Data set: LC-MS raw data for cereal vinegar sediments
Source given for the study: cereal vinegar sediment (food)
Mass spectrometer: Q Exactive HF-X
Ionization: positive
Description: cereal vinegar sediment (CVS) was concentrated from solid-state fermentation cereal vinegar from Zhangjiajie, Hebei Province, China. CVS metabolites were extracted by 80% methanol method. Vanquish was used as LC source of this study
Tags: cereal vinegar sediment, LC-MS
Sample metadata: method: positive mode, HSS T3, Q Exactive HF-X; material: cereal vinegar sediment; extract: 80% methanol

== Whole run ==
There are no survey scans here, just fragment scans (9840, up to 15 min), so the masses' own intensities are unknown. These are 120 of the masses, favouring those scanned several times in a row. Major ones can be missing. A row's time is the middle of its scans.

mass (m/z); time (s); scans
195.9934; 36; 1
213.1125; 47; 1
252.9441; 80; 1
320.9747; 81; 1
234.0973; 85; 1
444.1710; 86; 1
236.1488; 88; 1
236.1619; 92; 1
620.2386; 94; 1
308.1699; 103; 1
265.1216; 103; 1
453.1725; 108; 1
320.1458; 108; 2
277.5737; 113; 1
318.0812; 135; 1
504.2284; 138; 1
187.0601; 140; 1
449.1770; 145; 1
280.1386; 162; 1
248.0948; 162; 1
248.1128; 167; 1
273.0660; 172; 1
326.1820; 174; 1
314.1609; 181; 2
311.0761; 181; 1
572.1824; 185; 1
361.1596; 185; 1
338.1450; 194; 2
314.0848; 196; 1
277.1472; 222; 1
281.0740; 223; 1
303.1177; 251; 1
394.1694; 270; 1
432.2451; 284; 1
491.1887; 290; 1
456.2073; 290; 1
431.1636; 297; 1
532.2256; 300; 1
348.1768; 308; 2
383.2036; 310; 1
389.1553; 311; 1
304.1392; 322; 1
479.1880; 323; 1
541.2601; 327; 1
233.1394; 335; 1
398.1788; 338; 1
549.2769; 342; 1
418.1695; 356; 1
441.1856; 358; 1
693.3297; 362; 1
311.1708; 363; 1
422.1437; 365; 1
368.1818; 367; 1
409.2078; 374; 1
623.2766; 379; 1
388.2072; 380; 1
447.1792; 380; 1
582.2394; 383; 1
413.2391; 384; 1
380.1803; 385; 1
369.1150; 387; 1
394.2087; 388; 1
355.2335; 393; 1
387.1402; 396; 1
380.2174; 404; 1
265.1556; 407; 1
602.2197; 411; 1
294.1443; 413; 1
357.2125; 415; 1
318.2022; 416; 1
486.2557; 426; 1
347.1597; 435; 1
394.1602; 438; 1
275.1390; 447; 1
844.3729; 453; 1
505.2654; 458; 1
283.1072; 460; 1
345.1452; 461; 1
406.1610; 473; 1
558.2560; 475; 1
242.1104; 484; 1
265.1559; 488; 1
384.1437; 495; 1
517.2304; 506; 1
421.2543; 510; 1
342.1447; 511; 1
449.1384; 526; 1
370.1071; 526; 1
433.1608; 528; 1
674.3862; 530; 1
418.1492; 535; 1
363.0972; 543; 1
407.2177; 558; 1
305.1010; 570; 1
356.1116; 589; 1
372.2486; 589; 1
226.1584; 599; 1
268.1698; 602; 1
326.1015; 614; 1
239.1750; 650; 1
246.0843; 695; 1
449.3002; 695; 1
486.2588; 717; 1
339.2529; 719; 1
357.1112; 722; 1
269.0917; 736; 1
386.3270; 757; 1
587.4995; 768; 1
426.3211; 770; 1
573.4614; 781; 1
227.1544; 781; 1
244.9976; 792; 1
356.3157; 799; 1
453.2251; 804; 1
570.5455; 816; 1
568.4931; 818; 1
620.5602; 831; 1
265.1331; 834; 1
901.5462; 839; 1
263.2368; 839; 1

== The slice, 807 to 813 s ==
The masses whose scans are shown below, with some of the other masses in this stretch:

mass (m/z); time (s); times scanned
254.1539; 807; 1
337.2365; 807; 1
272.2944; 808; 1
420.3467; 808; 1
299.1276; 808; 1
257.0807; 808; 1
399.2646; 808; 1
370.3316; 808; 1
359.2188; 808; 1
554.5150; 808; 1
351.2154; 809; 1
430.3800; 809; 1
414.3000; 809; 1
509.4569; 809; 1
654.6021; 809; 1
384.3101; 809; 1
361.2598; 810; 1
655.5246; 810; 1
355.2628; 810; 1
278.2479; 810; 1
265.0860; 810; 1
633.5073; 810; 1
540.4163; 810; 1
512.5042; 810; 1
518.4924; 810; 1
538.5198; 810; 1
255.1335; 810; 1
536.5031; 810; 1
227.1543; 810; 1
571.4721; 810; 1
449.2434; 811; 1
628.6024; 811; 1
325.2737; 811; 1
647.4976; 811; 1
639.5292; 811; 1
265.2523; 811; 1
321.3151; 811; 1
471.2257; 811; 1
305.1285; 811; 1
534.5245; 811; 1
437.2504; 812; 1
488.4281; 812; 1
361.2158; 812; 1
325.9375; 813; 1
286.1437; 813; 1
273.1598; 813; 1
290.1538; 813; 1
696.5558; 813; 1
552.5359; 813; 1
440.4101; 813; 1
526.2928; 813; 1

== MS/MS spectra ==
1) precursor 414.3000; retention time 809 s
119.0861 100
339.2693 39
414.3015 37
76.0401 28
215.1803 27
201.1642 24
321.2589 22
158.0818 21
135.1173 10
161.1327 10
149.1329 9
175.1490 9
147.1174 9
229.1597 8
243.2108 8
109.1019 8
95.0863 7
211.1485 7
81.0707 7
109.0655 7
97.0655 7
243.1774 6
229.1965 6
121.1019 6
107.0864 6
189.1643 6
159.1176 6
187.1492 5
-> Ion formula C26H40NO3+; adduct and structure open.
Peaks: m/z 76.0401 C2H6NO2+; m/z 81.0707 C6H9+; m/z 95.0863 C7H11+; m/z 97.0655 C6H9O+; m/z 107.0864 C8H11+; m/z 109.0655 C7H9O+; m/z 109.1019 C8H13+; m/z 119.0861 C9H11+; m/z 121.1019 C9H13+; m/z 135.1173 C10H15+; m/z 147.1174 C11H15+; m/z 149.1329 C11H17+; m/z 158.0818 C7H12NO3+; m/z 159.1176 C12H15+; m/z 161.1327 C12H17+; m/z 175.1490 C13H19+; m/z 187.1492 C14H19+; m/z 189.1643 C14H21+; m/z 201.1642 C15H21+; m/z 211.1485 C16H19+; m/z 215.1803 C16H23+; m/z 229.1597 C16H21O+; m/z 229.1965 C17H25+; m/z 321.2589 C24H33+; m/z 339.2693 C24H35O+; m/z 414.3015 C26H40NO3+ precursor

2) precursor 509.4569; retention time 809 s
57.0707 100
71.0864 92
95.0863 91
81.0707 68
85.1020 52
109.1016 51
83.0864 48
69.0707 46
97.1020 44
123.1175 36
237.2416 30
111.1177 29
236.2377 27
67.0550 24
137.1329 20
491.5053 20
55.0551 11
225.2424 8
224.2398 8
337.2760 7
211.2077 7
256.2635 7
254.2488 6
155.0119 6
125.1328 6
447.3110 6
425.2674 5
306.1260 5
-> Best ion formula, uncertain: C32H61O4+.
Peaks: m/z 55.0551 C4H7+; m/z 57.0707 C4H9+; m/z 67.0550 C5H7+; m/z 69.0707 C5H9+; m/z 71.0864 C5H11+; m/z 81.0707 C6H9+; m/z 83.0864 C6H11+; m/z 85.1020 C6H13+; m/z 95.0863 C7H11+; m/z 97.1020 C7H13+; m/z 109.1016 C8H13+; m/z 111.1177 C8H15+; m/z 123.1175 C9H15+; m/z 125.1328 C9H17+; m/z 137.1329 C10H17+; m/z 337.2760 C21H37O3+

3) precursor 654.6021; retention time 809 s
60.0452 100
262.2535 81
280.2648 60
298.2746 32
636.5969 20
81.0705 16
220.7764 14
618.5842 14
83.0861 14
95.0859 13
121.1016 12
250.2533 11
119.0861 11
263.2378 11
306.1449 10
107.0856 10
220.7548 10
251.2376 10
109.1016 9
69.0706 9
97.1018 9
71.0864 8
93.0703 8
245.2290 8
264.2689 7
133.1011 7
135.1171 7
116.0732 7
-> Likely formula C40H79NO5 ([M+H]+, ion C40H80NO5+).
Peaks: m/z 60.0452 C2H6NO+; m/z 69.0706 C5H9+; m/z 71.0864 C5H11+; m/z 81.0705 C6H9+; m/z 83.0861 C6H11+; m/z 93.0703 C7H9+; m/z 95.0859 C7H11+; m/z 97.1018 C7H13+; m/z 107.0856 C8H11+; m/z 109.1016 C8H13+; m/z 119.0861 C9H11+; m/z 121.1016 C9H13+; m/z 133.1011 C10H13+; m/z 135.1171 C10H15+; m/z 250.2533 C17H32N+; m/z 251.2376 C17H31O+; m/z 262.2535 C18H32N+; m/z 263.2378 C18H31O+; m/z 264.2689 C18H34N+; m/z 280.2648 C18H34NO+; m/z 298.2746 C18H36NO2+; m/z 618.5842 C40H76NO3+; m/z 636.5969 C40H78NO4+

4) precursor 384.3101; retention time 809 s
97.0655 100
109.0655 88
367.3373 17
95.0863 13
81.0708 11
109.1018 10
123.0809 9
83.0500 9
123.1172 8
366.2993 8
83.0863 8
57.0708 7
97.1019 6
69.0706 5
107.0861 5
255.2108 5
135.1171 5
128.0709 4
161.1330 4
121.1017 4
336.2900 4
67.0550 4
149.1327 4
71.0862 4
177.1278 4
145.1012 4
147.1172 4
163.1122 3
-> Best ion formula, uncertain: C22H42NO4+.
Peaks: m/z 57.0708 C4H9+; m/z 69.0706 C5H9+; m/z 81.0708 C6H9+; m/z 83.0500 C5H7O+; m/z 83.0863 C6H11+; m/z 95.0863 C7H11+; m/z 97.0655 C6H9O+; m/z 97.1019 C7H13+; m/z 107.0861 C8H11+; m/z 109.0655 C7H9O+; m/z 109.1018 C8H13+; m/z 123.0809 C8H11O+; m/z 123.1172 C9H15+; m/z 135.1171 C10H15+; m/z 161.1330 C12H17+

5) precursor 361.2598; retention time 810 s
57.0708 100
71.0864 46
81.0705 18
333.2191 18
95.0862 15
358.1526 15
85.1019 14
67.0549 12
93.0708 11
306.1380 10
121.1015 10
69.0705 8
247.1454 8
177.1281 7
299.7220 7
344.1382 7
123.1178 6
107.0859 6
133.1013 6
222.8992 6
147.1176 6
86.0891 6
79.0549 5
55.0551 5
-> Fragments with one fitting formula: 147.1176 C11H15+, 133.1013 C10H13+, 123.1178 C9H15+, 121.1015 C9H13+, 107.0859 C8H11+, 95.0862 C7H11+, 93.0708 C7H9+, 85.1019 C6H13+, 81.0705 C6H9+, 79.0549 C6H7+, 71.0864 C5H11+, 69.0705 C5H9+, 67.0549 C5H7+. No formula scored well. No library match.

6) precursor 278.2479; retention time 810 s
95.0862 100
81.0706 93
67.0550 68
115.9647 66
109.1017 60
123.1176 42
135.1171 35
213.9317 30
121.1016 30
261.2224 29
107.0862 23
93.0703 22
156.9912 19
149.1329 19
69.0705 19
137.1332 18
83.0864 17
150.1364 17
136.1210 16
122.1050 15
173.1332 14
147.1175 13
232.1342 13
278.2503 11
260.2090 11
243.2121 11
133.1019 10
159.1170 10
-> Ion formula C18H32NO+; adduct and structure open.
Peaks: m/z 67.0550 C5H7+; m/z 69.0705 C5H9+; m/z 81.0706 C6H9+; m/z 83.0864 C6H11+; m/z 93.0703 C7H9+; m/z 95.0862 C7H11+; m/z 107.0862 C8H11+; m/z 109.1017 C8H13+; m/z 121.1016 C9H13+; m/z 123.1176 C9H15+; m/z 133.1019 C10H13+; m/z 135.1171 C10H15+; m/z 137.1332 C10H17+; m/z 147.1175 C11H15+; m/z 149.1329 C11H17+; m/z 243.2121 C18H27+; m/z 261.2224 C18H29O+; m/z 278.2503 C18H32NO+ precursor

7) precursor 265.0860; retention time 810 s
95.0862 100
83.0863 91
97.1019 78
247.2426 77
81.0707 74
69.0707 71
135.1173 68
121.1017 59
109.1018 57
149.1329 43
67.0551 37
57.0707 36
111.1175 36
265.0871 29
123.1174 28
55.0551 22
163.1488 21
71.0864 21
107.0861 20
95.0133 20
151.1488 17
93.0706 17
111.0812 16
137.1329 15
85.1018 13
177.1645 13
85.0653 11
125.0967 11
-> Fragments with one fitting formula: 125.0967 C8H13O+, 123.1174 C9H15+, 121.1017 C9H13+, 111.1175 C8H15+, 111.0812 C7H11O+, 109.1018 C8H13+, 107.0861 C8H11+, 97.1019 C7H13+, 95.0862 C7H11+, 95.0133 C5H3O2+, 93.0706 C7H9+, 85.1018 C6H13+, 85.0653 C5H9O+, 83.0863 C6H11+, 81.0707 C6H9+, 71.0864 C5H11+, 69.0707 C5H9+, 67.0551 C5H7+. No formula scored well. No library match.

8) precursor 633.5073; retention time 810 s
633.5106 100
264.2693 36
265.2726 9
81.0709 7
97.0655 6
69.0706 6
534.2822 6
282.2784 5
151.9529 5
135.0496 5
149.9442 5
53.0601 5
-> Fragments with one fitting formula: 97.0655 C6H9O+, 69.0706 C5H9+. No formula scored well. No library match.

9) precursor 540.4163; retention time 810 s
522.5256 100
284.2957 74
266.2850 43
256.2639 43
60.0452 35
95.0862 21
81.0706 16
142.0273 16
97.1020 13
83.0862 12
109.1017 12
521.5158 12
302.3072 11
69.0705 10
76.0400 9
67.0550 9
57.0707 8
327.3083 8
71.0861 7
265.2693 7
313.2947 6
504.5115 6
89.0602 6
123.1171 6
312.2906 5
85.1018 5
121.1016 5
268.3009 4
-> Best ion formula, uncertain: C31H59NO4P+.
Peaks: m/z 57.0707 C4H9+; m/z 60.0452 C2H6NO+; m/z 67.0550 C5H7+; m/z 69.0705 C5H9+; m/z 71.0861 C5H11+; m/z 81.0706 C6H9+; m/z 83.0862 C6H11+; m/z 85.1018 C6H13+; m/z 95.0862 C7H11+; m/z 97.1020 C7H13+; m/z 109.1017 C8H13+; m/z 121.1016 C9H13+; m/z 123.1171 C9H15+; m/z 142.0273 C2H9NO4P+; m/z 256.2639 C16H34NO+; m/z 266.2850 C18H36N+; m/z 268.3009 C18H38N+; m/z 284.2957 C18H38NO+
Structure candidates for C31H58NO4P [M+H]+, most likely first: 0.14 CCC(CCC(C)C1CCC2C3CCC4CC(OP(=O)(O)OCCN)CCC4(C)C3CCC12C)C(C)C; 0.86 something else

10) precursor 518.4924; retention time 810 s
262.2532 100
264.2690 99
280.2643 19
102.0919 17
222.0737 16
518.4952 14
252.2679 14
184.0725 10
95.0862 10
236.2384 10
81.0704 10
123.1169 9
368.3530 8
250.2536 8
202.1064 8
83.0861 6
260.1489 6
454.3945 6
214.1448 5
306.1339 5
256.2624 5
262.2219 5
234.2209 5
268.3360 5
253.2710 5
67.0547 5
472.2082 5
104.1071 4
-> Best ion formula, uncertain: C34H64NO2+. Another ion of the same compound would help confirm this.
Peaks: m/z 67.0547 C5H7+; m/z 81.0704 C6H9+; m/z 83.0861 C6H11+; m/z 95.0862 C7H11+; m/z 102.0919 C5H12NO+; m/z 104.1071 C5H14NO+; m/z 123.1169 C9H15+; m/z 236.2384 C16H30N+; m/z 250.2536 C17H32N+; m/z 262.2532 C18H32N+; m/z 264.2690 C18H34N+; m/z 280.2643 C18H34NO+; m/z 368.3530 C23H46NO2+; m/z 518.4952 C34H64NO2+ precursor

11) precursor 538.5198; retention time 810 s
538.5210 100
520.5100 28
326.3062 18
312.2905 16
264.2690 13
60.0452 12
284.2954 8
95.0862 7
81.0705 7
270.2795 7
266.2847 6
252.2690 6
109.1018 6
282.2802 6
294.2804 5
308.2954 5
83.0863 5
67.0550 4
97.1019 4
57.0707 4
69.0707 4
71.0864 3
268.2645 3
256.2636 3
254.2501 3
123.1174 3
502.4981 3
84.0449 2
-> Lipid: Cer 18:1;O2/16:0 (C34H67NO3, [M+H]+).
Peaks: m/z 57.0707 C4H9+; m/z 60.0452 C2H6NO+; m/z 67.0550 C5H7+; m/z 69.0707 C5H9+; m/z 71.0864 C5H11+; m/z 81.0705 C6H9+; m/z 83.0863 C6H11+; m/z 84.0449 C4H6NO+; m/z 95.0862 C7H11+; m/z 97.1019 C7H13+; m/z 109.1018 C8H13+; m/z 123.1174 C9H15+; m/z 252.2690 C17H34N+; m/z 264.2690 C18H34N+; m/z 266.2847 C18H36N+; m/z 268.2645 C17H34NO+; m/z 270.2795 C17H36NO+; m/z 282.2802 C18H36NO+; m/z 284.2954 C18H38NO+; m/z 294.2804 C19H36NO+; m/z 308.2954 C20H38NO+; m/z 312.2905 C19H38NO2+; m/z 326.3062 C20H40NO2+; m/z 520.5100 C34H66NO2+; m/z 538.5210 C34H68NO3+ precursor

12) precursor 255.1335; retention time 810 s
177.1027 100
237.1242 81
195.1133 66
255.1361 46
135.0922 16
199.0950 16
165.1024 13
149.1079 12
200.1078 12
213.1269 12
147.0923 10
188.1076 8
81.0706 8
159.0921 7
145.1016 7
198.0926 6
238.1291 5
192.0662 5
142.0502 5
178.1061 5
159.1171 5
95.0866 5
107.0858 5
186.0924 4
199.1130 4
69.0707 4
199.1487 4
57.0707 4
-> Likely formula C12H18N2O4 ([M+H]+, ion C12H19N2O4+).
Peaks: m/z 69.0707 C5H9+; m/z 81.0706 C6H9+; m/z 95.0866 C7H11+; m/z 107.0858 C8H11+; m/z 135.0922 C8H11N2+; m/z 142.0502 C6H8NO3+; m/z 145.1016 C11H13+; m/z 147.0923 C9H11N2+; m/z 149.1079 C9H13N2+; m/z 159.0921 C10H11N2+; m/z 165.1024 C9H13N2O+; m/z 177.1027 C10H13N2O+; m/z 192.0662 C10H10NO3+; m/z 195.1133 C10H15N2O2+; m/z 237.1242 C12H17N2O3+; m/z 255.1361 C12H19N2O4+ precursor

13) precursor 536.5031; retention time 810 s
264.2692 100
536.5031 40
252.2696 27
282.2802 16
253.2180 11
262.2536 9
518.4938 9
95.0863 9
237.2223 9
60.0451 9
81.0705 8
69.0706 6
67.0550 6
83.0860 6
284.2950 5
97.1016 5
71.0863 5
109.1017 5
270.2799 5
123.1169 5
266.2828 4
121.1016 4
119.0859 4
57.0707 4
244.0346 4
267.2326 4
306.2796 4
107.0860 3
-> Level 3: Cer 18:1;O2/16:1 | C34H65NO3 | [M+H]+.
Peaks: m/z 57.0707 C4H9+; m/z 60.0451 C2H6NO+; m/z 67.0550 C5H7+; m/z 69.0706 C5H9+; m/z 71.0863 C5H11+; m/z 81.0705 C6H9+; m/z 83.0860 C6H11+; m/z 95.0863 C7H11+; m/z 97.1016 C7H13+; m/z 109.1017 C8H13+; m/z 119.0859 C9H11+; m/z 121.1016 C9H13+; m/z 123.1169 C9H15+; m/z 237.2223 C16H29O+; m/z 252.2696 C17H34N+; m/z 253.2180 C16H29O2+; m/z 262.2536 C18H32N+; m/z 264.2692 C18H34N+; m/z 270.2799 C17H36NO+; m/z 282.2802 C18H36NO+; m/z 518.4938 C34H64NO2+; m/z 536.5031 C34H66NO3+ precursor

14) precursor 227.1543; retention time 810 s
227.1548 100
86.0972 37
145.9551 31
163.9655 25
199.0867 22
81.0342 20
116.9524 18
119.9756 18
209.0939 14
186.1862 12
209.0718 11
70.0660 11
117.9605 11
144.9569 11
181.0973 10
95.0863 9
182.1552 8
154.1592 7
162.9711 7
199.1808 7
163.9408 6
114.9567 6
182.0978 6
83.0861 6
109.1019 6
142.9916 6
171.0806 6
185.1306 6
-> Precursor loses C2H7N to 182.0978. Fragments with one fitting formula: 109.1019 C8H13+, 95.0863 C7H11+, 86.0972 C5H12N+, 83.0861 C6H11+. Often a marker: 86.0972 (leucine or isoleucine immonium); isomers are possible. No formula scored well. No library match.

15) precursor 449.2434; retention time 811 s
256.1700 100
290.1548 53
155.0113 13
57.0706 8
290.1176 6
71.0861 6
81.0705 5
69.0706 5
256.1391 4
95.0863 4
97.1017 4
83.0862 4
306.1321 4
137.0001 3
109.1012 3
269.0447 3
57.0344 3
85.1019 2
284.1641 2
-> Fragments with one fitting formula: 81.0705 C6H9+, 71.0861 C5H11+, 57.0706 C4H9+. No formula scored well. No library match.

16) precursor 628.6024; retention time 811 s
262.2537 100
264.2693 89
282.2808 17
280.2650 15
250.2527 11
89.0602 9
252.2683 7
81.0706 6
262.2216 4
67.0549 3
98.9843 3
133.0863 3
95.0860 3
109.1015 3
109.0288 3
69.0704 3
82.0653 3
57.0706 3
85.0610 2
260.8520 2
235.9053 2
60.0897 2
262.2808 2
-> Lipid: Cer 42:3;O2 (C42H79NO3, [M+H-H2O]+).
Peaks: m/z 81.0706 C6H9+; m/z 262.2537 C18H32N+; m/z 264.2693 C18H34N+; m/z 280.2650 C18H34NO+; m/z 282.2808 C18H36NO+

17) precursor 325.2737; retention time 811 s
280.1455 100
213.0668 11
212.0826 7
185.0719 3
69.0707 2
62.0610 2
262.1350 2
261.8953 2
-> Ion formula C20H37O3+; adduct and structure open. A better scan would help confirm this. Some main peaks are unassigned, so the spectrum may be mixed.

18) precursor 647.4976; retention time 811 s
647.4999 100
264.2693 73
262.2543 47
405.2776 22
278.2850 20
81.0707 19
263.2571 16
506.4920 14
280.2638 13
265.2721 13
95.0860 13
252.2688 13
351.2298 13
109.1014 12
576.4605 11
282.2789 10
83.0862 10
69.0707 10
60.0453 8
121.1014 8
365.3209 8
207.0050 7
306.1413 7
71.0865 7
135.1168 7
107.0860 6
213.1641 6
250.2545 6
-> Fragments with one fitting formula: 121.1014 C9H13+, 109.1014 C8H13+, 107.0860 C8H11+, 95.0860 C7H11+, 83.0862 C6H11+, 81.0707 C6H9+, 69.0707 C5H9+. No formula scored well. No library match.

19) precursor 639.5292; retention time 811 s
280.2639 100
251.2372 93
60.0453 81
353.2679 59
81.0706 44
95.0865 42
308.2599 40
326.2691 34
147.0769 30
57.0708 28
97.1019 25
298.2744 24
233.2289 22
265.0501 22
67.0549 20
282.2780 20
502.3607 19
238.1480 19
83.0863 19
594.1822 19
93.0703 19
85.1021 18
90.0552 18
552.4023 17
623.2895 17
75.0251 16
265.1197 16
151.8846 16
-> Fragments with one fitting formula: 147.0769 C5H11N2O3+, 97.1019 C7H13+, 95.0865 C7H11+, 93.0703 C7H9+, 90.0552 C3H8NO2+, 85.1021 C6H13+, 83.0863 C6H11+, 81.0706 C6H9+, 67.0549 C5H7+. No formula scored well. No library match.

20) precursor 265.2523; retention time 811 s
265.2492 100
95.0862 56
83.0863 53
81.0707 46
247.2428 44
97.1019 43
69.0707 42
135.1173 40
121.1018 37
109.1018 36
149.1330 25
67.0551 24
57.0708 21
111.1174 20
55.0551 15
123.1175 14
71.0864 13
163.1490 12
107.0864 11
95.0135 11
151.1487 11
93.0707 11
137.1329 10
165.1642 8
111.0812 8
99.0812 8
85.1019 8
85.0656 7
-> C18H34O2, seen as [M+H-H2O]+: FA 18:1.
Peaks: m/z 55.0551 C4H7+; m/z 57.0708 C4H9+; m/z 67.0551 C5H7+; m/z 69.0707 C5H9+; m/z 71.0864 C5H11+; m/z 81.0707 C6H9+; m/z 83.0863 C6H11+; m/z 85.0656 C5H9O+; m/z 85.1019 C6H13+; m/z 93.0707 C7H9+; m/z 95.0862 C7H11+; m/z 97.1019 C7H13+; m/z 99.0812 C6H11O+; m/z 107.0864 C8H11+; m/z 109.1018 C8H13+; m/z 111.0812 C7H11O+; m/z 111.1174 C8H15+; m/z 121.1018 C9H13+; m/z 123.1175 C9H15+; m/z 135.1173 C10H15+; m/z 137.1329 C10H17+; m/z 149.1330 C11H17+; m/z 151.1487 C11H19+; m/z 163.1490 C12H19+; m/z 165.1642 C12H21+; m/z 247.2428 C18H31+

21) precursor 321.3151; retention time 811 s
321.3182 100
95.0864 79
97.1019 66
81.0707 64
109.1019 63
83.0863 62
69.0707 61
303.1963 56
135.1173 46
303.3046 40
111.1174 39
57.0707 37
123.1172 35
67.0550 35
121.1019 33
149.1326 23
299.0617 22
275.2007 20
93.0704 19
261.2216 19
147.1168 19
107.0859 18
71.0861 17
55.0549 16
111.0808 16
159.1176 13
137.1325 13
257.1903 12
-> Ion formula C22H41O+; adduct and structure open.
Peaks: m/z 55.0549 C4H7+; m/z 57.0707 C4H9+; m/z 67.0550 C5H7+; m/z 69.0707 C5H9+; m/z 71.0861 C5H11+; m/z 81.0707 C6H9+; m/z 83.0863 C6H11+; m/z 93.0704 C7H9+; m/z 95.0864 C7H11+; m/z 97.1019 C7H13+; m/z 107.0859 C8H11+; m/z 109.1019 C8H13+; m/z 111.0808 C7H11O+; m/z 111.1174 C8H15+; m/z 121.1019 C9H13+; m/z 123.1172 C9H15+; m/z 135.1173 C10H15+; m/z 137.1325 C10H17+; m/z 147.1168 C11H15+; m/z 149.1326 C11H17+; m/z 321.3182 C22H41O+ precursor

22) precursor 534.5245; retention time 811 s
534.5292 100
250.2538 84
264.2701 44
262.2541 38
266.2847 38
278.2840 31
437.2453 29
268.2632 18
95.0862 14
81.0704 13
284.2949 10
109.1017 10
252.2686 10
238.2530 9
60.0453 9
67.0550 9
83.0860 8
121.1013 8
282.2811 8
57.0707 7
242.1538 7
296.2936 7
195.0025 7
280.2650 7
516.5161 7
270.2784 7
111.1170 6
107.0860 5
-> Ion formula C35H68NO2+; adduct and structure open.
Peaks: m/z 57.0707 C4H9+; m/z 60.0453 C2H6NO+; m/z 67.0550 C5H7+; m/z 81.0704 C6H9+; m/z 83.0860 C6H11+; m/z 95.0862 C7H11+; m/z 107.0860 C8H11+; m/z 109.1017 C8H13+; m/z 111.1170 C8H15+; m/z 121.1013 C9H13+; m/z 250.2538 C17H32N+; m/z 262.2541 C18H32N+; m/z 264.2701 C18H34N+; m/z 266.2847 C18H36N+; m/z 280.2650 C18H34NO+; m/z 282.2811 C18H36NO+; m/z 516.5161 C35H66NO+; m/z 534.5292 C35H68NO2+ precursor

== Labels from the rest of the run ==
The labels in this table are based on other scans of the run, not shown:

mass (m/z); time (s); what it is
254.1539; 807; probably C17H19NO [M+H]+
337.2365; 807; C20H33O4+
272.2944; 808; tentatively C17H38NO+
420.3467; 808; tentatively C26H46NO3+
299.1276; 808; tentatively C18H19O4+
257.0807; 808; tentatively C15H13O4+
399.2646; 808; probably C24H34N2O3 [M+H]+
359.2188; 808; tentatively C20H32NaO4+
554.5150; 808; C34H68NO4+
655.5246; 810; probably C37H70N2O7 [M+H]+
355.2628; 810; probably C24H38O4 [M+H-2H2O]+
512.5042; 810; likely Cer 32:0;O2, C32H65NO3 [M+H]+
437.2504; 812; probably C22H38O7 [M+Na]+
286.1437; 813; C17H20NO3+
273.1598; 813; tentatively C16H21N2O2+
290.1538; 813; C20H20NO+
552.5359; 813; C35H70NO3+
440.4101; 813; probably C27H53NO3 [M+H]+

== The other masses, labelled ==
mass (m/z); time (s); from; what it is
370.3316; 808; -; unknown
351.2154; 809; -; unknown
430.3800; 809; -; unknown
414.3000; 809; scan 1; C26H40NO3+
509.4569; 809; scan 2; tentatively C32H61O4+
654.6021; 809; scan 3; probably C40H79NO5 [M+H]+
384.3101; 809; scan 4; tentatively C22H42NO4+
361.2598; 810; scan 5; unknown
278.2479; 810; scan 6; C18H32NO+
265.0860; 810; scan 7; unknown
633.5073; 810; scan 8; unknown
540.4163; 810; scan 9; tentatively C31H59NO4P+
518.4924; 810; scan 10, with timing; probably [M+H-H2O]+ of the molecule that gives 536.5031 (Cer 18:1;O2/16:1)
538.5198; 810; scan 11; Cer 18:1;O2/16:0, C34H67NO3 [M+H]+
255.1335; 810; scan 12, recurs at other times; probably C12H18N2O4 [M+H]+ (perhaps background, or a peak's tail)
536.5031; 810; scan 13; Cer 18:1;O2/16:1, C34H65NO3 [M+H]+
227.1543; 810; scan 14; unknown
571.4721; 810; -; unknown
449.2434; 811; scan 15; unknown
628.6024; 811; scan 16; Cer 42:3;O2, C42H79NO3 [M+H-H2O]+
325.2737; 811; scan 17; probably C20H37O3+ (the spectrum may be mixed)
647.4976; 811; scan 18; unknown
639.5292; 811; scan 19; unknown
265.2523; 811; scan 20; putatively FA 18:1, C18H34O2 [M+H-H2O]+
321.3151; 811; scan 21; C22H41O+
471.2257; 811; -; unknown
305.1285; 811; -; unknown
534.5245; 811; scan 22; C35H68NO2+
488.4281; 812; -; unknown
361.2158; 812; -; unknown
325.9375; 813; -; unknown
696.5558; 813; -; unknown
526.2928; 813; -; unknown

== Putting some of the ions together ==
- At 810 s, 2 masses probably come from one molecule, Cer 18:1;O2/16:1 (C34H65NO3): 536.5031 [M+H]+ and 518.4924 [M+H-H2O]+.